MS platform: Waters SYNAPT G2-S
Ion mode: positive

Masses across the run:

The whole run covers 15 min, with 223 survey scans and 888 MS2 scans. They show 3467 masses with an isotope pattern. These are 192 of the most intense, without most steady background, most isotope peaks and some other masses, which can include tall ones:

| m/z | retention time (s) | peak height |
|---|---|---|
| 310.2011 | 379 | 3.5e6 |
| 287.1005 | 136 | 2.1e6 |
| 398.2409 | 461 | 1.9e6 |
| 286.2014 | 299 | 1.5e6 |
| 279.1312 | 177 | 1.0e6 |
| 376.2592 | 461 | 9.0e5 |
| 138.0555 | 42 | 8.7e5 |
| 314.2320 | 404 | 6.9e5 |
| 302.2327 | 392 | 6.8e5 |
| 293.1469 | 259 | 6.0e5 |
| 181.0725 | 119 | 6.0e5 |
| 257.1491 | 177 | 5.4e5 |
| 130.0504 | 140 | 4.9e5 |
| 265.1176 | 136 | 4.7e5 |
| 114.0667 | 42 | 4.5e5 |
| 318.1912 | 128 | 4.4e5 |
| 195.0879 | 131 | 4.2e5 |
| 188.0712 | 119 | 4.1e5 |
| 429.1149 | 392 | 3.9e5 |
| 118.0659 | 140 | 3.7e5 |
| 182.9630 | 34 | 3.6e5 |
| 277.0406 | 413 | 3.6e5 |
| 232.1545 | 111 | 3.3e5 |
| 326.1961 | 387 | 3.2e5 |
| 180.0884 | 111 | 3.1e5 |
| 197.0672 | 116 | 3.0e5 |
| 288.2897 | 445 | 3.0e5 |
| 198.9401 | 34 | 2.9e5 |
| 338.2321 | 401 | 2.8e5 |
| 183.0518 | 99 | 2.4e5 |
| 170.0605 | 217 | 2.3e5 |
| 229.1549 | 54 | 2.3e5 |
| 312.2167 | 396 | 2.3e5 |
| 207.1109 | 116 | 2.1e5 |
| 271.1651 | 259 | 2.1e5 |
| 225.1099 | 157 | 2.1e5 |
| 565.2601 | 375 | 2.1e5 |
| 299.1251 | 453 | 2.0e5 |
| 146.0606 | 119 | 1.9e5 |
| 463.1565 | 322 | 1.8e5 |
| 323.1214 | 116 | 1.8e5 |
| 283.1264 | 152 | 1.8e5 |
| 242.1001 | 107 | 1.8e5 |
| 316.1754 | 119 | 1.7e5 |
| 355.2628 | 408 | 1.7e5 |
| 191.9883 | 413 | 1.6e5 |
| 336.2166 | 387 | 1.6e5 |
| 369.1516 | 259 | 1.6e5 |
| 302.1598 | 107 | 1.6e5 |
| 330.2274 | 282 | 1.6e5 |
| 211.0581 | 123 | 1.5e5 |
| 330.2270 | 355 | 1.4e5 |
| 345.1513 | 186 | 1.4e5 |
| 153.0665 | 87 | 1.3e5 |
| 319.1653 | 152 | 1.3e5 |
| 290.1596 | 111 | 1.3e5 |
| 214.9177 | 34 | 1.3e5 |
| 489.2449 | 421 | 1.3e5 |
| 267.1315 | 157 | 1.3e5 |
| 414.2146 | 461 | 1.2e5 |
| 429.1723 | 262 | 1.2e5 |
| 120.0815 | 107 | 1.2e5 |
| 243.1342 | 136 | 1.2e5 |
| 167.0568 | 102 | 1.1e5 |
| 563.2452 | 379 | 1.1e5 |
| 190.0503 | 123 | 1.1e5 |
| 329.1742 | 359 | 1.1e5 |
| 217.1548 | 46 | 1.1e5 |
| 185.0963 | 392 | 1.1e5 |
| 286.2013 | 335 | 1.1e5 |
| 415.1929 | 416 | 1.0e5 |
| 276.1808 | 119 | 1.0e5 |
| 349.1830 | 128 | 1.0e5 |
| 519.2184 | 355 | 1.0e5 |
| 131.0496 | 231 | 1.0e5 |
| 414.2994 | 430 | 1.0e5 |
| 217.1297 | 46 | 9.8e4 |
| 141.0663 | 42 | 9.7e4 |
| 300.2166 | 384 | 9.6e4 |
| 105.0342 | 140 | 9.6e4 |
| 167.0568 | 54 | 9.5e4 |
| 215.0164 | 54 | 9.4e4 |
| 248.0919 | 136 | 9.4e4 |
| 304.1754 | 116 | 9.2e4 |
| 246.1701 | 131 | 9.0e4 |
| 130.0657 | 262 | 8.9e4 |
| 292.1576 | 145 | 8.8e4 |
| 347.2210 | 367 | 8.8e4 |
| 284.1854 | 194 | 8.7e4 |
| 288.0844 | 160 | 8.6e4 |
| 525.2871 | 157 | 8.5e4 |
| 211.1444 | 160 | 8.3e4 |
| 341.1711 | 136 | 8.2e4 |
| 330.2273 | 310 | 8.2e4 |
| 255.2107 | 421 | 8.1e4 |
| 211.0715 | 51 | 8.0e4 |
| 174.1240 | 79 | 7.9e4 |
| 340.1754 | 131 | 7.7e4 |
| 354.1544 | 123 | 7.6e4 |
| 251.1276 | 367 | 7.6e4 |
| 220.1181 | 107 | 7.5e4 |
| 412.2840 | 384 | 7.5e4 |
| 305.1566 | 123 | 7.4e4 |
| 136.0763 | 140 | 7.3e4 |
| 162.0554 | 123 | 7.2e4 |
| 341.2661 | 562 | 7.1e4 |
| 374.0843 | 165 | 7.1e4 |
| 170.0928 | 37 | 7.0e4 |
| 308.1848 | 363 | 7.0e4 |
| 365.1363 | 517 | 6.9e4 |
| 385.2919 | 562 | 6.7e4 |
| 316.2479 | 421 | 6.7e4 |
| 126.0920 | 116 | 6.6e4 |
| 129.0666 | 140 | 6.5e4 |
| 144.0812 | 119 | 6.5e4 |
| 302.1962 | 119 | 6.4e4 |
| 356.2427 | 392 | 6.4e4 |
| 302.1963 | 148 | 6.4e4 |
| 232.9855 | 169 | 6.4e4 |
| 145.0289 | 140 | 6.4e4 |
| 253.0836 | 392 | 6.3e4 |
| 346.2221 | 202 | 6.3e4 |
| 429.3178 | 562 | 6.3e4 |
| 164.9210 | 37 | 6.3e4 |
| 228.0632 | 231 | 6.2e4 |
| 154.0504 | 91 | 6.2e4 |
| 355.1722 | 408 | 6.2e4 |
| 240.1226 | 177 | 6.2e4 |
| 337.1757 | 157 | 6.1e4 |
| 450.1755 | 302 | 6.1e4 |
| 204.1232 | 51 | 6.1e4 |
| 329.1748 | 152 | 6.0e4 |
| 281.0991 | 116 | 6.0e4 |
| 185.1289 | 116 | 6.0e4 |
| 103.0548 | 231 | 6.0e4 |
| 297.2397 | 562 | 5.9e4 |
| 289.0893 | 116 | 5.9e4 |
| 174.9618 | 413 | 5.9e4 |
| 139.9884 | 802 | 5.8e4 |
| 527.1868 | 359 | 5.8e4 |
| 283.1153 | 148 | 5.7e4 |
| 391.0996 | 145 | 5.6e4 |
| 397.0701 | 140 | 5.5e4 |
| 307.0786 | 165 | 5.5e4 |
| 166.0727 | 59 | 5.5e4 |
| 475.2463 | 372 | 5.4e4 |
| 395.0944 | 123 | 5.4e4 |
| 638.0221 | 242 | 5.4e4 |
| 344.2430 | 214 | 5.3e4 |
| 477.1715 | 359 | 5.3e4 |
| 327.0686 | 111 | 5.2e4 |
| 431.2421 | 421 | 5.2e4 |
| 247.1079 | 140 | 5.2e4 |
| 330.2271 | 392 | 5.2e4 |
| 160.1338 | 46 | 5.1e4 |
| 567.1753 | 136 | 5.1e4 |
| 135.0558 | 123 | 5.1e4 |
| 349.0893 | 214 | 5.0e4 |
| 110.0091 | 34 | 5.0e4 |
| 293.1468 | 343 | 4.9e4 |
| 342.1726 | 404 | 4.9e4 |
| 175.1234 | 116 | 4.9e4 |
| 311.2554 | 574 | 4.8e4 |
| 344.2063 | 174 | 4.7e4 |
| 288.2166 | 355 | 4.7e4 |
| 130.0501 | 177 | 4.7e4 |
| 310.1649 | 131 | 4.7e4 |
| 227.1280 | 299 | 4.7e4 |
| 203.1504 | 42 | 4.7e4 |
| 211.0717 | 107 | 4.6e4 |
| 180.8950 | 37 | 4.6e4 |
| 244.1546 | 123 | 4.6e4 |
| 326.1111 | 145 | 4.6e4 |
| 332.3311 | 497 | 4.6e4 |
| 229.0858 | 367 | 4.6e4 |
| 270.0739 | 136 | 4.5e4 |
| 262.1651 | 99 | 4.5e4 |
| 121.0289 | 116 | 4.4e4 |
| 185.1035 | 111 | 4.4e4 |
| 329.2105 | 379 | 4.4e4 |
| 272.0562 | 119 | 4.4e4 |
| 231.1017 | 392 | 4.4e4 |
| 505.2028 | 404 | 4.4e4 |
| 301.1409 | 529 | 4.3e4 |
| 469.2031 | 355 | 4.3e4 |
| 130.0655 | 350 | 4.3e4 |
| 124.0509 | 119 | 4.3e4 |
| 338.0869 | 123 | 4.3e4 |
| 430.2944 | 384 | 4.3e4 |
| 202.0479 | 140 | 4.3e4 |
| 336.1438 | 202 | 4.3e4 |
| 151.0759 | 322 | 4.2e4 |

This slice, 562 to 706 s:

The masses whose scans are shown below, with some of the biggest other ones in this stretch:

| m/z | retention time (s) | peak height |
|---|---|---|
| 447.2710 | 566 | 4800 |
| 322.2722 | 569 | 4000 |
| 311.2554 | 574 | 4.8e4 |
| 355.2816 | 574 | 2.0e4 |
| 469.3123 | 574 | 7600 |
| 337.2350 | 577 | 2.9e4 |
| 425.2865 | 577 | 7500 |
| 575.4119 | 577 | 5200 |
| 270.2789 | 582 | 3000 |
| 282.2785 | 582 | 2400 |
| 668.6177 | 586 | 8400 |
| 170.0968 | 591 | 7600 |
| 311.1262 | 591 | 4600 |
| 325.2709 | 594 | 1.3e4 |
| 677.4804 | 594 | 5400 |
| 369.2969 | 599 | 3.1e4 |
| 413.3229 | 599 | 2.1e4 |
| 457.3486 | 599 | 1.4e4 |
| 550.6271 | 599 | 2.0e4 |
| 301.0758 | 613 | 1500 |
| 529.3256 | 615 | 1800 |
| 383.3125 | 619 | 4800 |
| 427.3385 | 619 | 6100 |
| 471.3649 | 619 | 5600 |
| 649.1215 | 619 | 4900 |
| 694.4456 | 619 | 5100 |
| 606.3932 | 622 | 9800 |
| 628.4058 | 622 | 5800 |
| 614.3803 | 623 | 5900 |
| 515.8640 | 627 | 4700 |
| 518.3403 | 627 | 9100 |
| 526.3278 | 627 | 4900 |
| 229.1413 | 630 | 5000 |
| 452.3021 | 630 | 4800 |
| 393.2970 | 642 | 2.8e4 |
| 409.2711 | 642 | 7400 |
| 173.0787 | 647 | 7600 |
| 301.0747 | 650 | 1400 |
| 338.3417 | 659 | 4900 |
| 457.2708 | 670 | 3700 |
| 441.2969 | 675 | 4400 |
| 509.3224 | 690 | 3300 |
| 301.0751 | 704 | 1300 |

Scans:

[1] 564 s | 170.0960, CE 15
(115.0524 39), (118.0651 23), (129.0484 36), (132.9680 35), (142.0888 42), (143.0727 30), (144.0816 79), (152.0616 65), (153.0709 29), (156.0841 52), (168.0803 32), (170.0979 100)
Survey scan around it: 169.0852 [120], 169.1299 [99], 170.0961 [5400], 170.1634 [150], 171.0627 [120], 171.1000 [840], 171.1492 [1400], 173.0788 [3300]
Tentative composition C12H12N+.

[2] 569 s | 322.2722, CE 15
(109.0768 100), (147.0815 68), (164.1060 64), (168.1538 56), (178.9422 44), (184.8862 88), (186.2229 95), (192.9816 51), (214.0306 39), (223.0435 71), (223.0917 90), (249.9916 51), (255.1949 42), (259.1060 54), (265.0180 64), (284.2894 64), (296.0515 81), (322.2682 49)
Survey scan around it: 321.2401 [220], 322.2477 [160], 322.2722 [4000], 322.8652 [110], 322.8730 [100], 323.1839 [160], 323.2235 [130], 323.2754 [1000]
Tentative composition C18H37NNaO2+. Another ion of the same compound would help confirm this. Some main peaks are unassigned, so the spectrum may be mixed.

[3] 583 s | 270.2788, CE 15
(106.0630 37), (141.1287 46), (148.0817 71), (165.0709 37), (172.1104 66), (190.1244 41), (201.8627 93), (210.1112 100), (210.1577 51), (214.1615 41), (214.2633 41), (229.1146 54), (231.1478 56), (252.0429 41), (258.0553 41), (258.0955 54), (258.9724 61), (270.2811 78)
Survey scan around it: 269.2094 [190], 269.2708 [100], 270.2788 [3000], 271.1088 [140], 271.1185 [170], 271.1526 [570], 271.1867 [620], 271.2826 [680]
The ion is C17H36NO+. This scan alone may not settle the call. Some main peaks are unassigned, so the spectrum may be mixed.

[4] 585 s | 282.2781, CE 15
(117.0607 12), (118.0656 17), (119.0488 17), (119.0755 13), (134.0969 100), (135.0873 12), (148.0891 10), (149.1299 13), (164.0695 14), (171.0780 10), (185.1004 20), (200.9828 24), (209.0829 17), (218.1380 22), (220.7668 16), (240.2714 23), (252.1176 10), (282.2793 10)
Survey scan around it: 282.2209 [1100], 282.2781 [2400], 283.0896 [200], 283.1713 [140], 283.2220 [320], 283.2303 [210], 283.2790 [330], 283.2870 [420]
Tentative composition C18H36NO+. This scan alone may not settle the call. The spectrum may be mixed.

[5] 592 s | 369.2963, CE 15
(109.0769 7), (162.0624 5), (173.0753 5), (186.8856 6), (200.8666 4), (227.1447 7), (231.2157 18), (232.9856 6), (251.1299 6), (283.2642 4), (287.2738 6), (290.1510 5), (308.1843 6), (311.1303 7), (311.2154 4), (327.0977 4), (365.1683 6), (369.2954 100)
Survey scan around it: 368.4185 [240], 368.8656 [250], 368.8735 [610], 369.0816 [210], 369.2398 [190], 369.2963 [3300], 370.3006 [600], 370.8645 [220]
Small ions: 109.0769 C6H9N2+. No formula scored well. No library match.

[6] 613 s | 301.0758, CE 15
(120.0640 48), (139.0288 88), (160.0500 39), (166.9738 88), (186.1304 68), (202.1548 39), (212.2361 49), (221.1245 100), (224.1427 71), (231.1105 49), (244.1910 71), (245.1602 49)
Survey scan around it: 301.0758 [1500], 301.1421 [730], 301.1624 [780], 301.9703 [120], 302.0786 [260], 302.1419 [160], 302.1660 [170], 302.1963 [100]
Tentative composition C18H15NaOP+. Another ion of the same compound would help confirm this. Some main peaks are unassigned, so the spectrum may be mixed. The spectrum may be mixed.

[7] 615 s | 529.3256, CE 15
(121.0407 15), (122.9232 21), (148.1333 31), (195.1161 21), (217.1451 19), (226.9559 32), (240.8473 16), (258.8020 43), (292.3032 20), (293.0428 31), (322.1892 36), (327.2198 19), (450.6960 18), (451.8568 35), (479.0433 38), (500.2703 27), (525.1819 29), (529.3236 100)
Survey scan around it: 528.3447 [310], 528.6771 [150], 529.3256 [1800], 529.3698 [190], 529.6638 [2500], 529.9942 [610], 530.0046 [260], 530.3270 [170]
Small ions: 148.1333 C7H18NO2+. No formula scored well. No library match. The spectrum may be mixed.

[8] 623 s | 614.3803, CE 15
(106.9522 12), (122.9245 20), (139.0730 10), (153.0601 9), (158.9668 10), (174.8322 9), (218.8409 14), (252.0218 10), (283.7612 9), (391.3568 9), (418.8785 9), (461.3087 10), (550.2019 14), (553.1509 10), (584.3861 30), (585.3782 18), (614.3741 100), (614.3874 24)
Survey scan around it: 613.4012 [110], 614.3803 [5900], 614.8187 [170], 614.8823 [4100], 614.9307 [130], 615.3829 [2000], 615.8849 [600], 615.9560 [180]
No formula scored well. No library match. The spectrum may be mixed.

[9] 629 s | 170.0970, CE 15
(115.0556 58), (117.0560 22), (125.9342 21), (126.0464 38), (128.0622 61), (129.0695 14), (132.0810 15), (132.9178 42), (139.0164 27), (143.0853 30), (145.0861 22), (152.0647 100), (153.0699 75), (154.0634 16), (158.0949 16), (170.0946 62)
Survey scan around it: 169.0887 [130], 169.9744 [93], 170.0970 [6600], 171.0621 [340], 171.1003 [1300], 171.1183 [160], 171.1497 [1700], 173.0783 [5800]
Neutral losses: NH3 to 153.0699, HCN to 143.0853. No formula scored well. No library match.

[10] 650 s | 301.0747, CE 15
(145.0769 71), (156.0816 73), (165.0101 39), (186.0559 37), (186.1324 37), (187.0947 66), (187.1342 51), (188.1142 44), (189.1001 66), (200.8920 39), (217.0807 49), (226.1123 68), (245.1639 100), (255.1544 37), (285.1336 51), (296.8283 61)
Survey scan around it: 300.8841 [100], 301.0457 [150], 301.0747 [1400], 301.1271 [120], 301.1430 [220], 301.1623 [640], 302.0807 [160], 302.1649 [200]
Tentative composition C18H15NaOP+. Another ion of the same compound would help confirm this. Some main peaks are unassigned, so the spectrum may be mixed. The spectrum may be mixed.

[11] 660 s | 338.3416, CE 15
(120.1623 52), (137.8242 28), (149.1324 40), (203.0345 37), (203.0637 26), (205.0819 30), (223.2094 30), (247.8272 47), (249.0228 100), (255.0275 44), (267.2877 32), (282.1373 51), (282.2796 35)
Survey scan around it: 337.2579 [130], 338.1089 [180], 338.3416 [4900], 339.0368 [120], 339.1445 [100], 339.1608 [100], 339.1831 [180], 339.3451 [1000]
Tentative composition C22H44NO+. This scan alone may not settle the call. Some main peaks are unassigned, so the spectrum may be mixed.

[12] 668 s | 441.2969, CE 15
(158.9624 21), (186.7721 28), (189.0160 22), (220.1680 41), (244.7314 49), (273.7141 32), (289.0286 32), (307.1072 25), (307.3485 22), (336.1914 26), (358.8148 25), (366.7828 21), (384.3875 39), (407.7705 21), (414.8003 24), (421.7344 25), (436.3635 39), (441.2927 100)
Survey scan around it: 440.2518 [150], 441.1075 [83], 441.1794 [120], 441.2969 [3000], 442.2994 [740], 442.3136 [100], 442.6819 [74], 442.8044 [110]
The ion is C26H42NaO4+. Another ion of the same compound would help confirm this. Some main peaks are unassigned, so the spectrum may be mixed.

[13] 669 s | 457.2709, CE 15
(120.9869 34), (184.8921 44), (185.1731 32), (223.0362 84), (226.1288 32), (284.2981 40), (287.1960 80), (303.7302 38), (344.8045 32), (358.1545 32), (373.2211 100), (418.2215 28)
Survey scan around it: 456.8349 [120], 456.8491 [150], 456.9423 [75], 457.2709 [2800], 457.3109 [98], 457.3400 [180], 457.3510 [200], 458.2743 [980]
Tentative composition C26H42KO4+. Another ion of the same compound would help confirm this. Some main peaks are unassigned, so the spectrum may be mixed.

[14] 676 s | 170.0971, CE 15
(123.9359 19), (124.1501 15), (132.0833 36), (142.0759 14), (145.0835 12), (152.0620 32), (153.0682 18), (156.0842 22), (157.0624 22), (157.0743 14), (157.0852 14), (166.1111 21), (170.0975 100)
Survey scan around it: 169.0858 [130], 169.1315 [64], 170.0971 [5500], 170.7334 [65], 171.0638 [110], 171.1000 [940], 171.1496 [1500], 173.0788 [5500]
Tentative composition C12H12N+. This scan alone may not settle the call.

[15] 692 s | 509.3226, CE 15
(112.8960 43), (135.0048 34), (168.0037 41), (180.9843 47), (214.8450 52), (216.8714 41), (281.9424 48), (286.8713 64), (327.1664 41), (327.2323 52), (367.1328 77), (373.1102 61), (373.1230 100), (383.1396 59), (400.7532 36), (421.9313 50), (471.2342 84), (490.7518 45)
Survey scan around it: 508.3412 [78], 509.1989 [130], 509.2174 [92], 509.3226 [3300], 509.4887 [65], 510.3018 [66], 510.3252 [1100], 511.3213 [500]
Tentative composition C27H50KO6+. Another ion of the same compound would help confirm this. Some main peaks are unassigned, so the spectrum may be mixed.

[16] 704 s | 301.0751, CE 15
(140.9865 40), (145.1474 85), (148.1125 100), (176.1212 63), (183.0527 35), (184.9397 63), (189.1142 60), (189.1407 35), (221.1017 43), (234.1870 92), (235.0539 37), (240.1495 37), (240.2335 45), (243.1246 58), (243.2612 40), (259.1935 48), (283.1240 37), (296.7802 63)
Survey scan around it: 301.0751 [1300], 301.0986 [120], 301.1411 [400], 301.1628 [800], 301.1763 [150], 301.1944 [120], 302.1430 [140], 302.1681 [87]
The ion is C18H15NaOP+. Another ion of the same compound would help confirm this. Some main peaks are unassigned, so the spectrum may be mixed. The spectrum may be mixed.

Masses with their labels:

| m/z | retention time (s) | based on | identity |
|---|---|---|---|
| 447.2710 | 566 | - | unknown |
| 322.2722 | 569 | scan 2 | tentatively C18H37NNaO2+ (the spectrum may be mixed) |
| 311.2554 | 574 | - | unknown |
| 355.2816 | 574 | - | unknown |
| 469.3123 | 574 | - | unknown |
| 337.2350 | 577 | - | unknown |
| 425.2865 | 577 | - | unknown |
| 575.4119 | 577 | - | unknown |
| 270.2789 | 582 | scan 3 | probably C17H36NO+ (the spectrum may be mixed) |
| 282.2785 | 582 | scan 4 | tentatively C18H36NO+ (the spectrum may be mixed) |
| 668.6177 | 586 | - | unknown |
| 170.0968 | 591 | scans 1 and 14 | tentatively C12H12N+ |
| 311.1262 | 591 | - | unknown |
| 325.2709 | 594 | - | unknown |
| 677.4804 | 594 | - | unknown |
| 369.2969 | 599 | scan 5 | unknown |
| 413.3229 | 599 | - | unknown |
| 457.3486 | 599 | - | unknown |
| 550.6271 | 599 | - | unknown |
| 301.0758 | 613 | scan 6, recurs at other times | tentatively C18H15NaOP+ (the spectrum may be mixed) (perhaps background, or a peak's tail) |
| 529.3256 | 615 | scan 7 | unknown |
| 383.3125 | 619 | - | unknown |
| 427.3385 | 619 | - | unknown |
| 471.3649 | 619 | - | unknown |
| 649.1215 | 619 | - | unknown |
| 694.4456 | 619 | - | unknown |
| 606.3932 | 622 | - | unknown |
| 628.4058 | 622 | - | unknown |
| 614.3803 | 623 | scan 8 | unknown |
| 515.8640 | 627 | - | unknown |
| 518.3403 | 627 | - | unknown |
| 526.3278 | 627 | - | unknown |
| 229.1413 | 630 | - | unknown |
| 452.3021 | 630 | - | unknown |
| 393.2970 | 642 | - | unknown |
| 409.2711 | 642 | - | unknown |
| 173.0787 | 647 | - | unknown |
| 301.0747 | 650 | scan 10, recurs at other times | tentatively C18H15NaOP+ (the spectrum may be mixed) (perhaps background, or a peak's tail) |
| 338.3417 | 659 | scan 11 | tentatively C22H44NO+ (the spectrum may be mixed) |
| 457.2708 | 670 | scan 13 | tentatively C26H42KO4+ (the spectrum may be mixed) |
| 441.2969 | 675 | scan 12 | probably C26H42NaO4+ (the spectrum may be mixed) |
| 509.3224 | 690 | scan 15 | tentatively C27H50KO6+ (the spectrum may be mixed) |
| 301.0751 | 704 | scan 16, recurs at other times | probably C18H15NaOP+ (the spectrum may be mixed) (perhaps background, or a peak's tail) |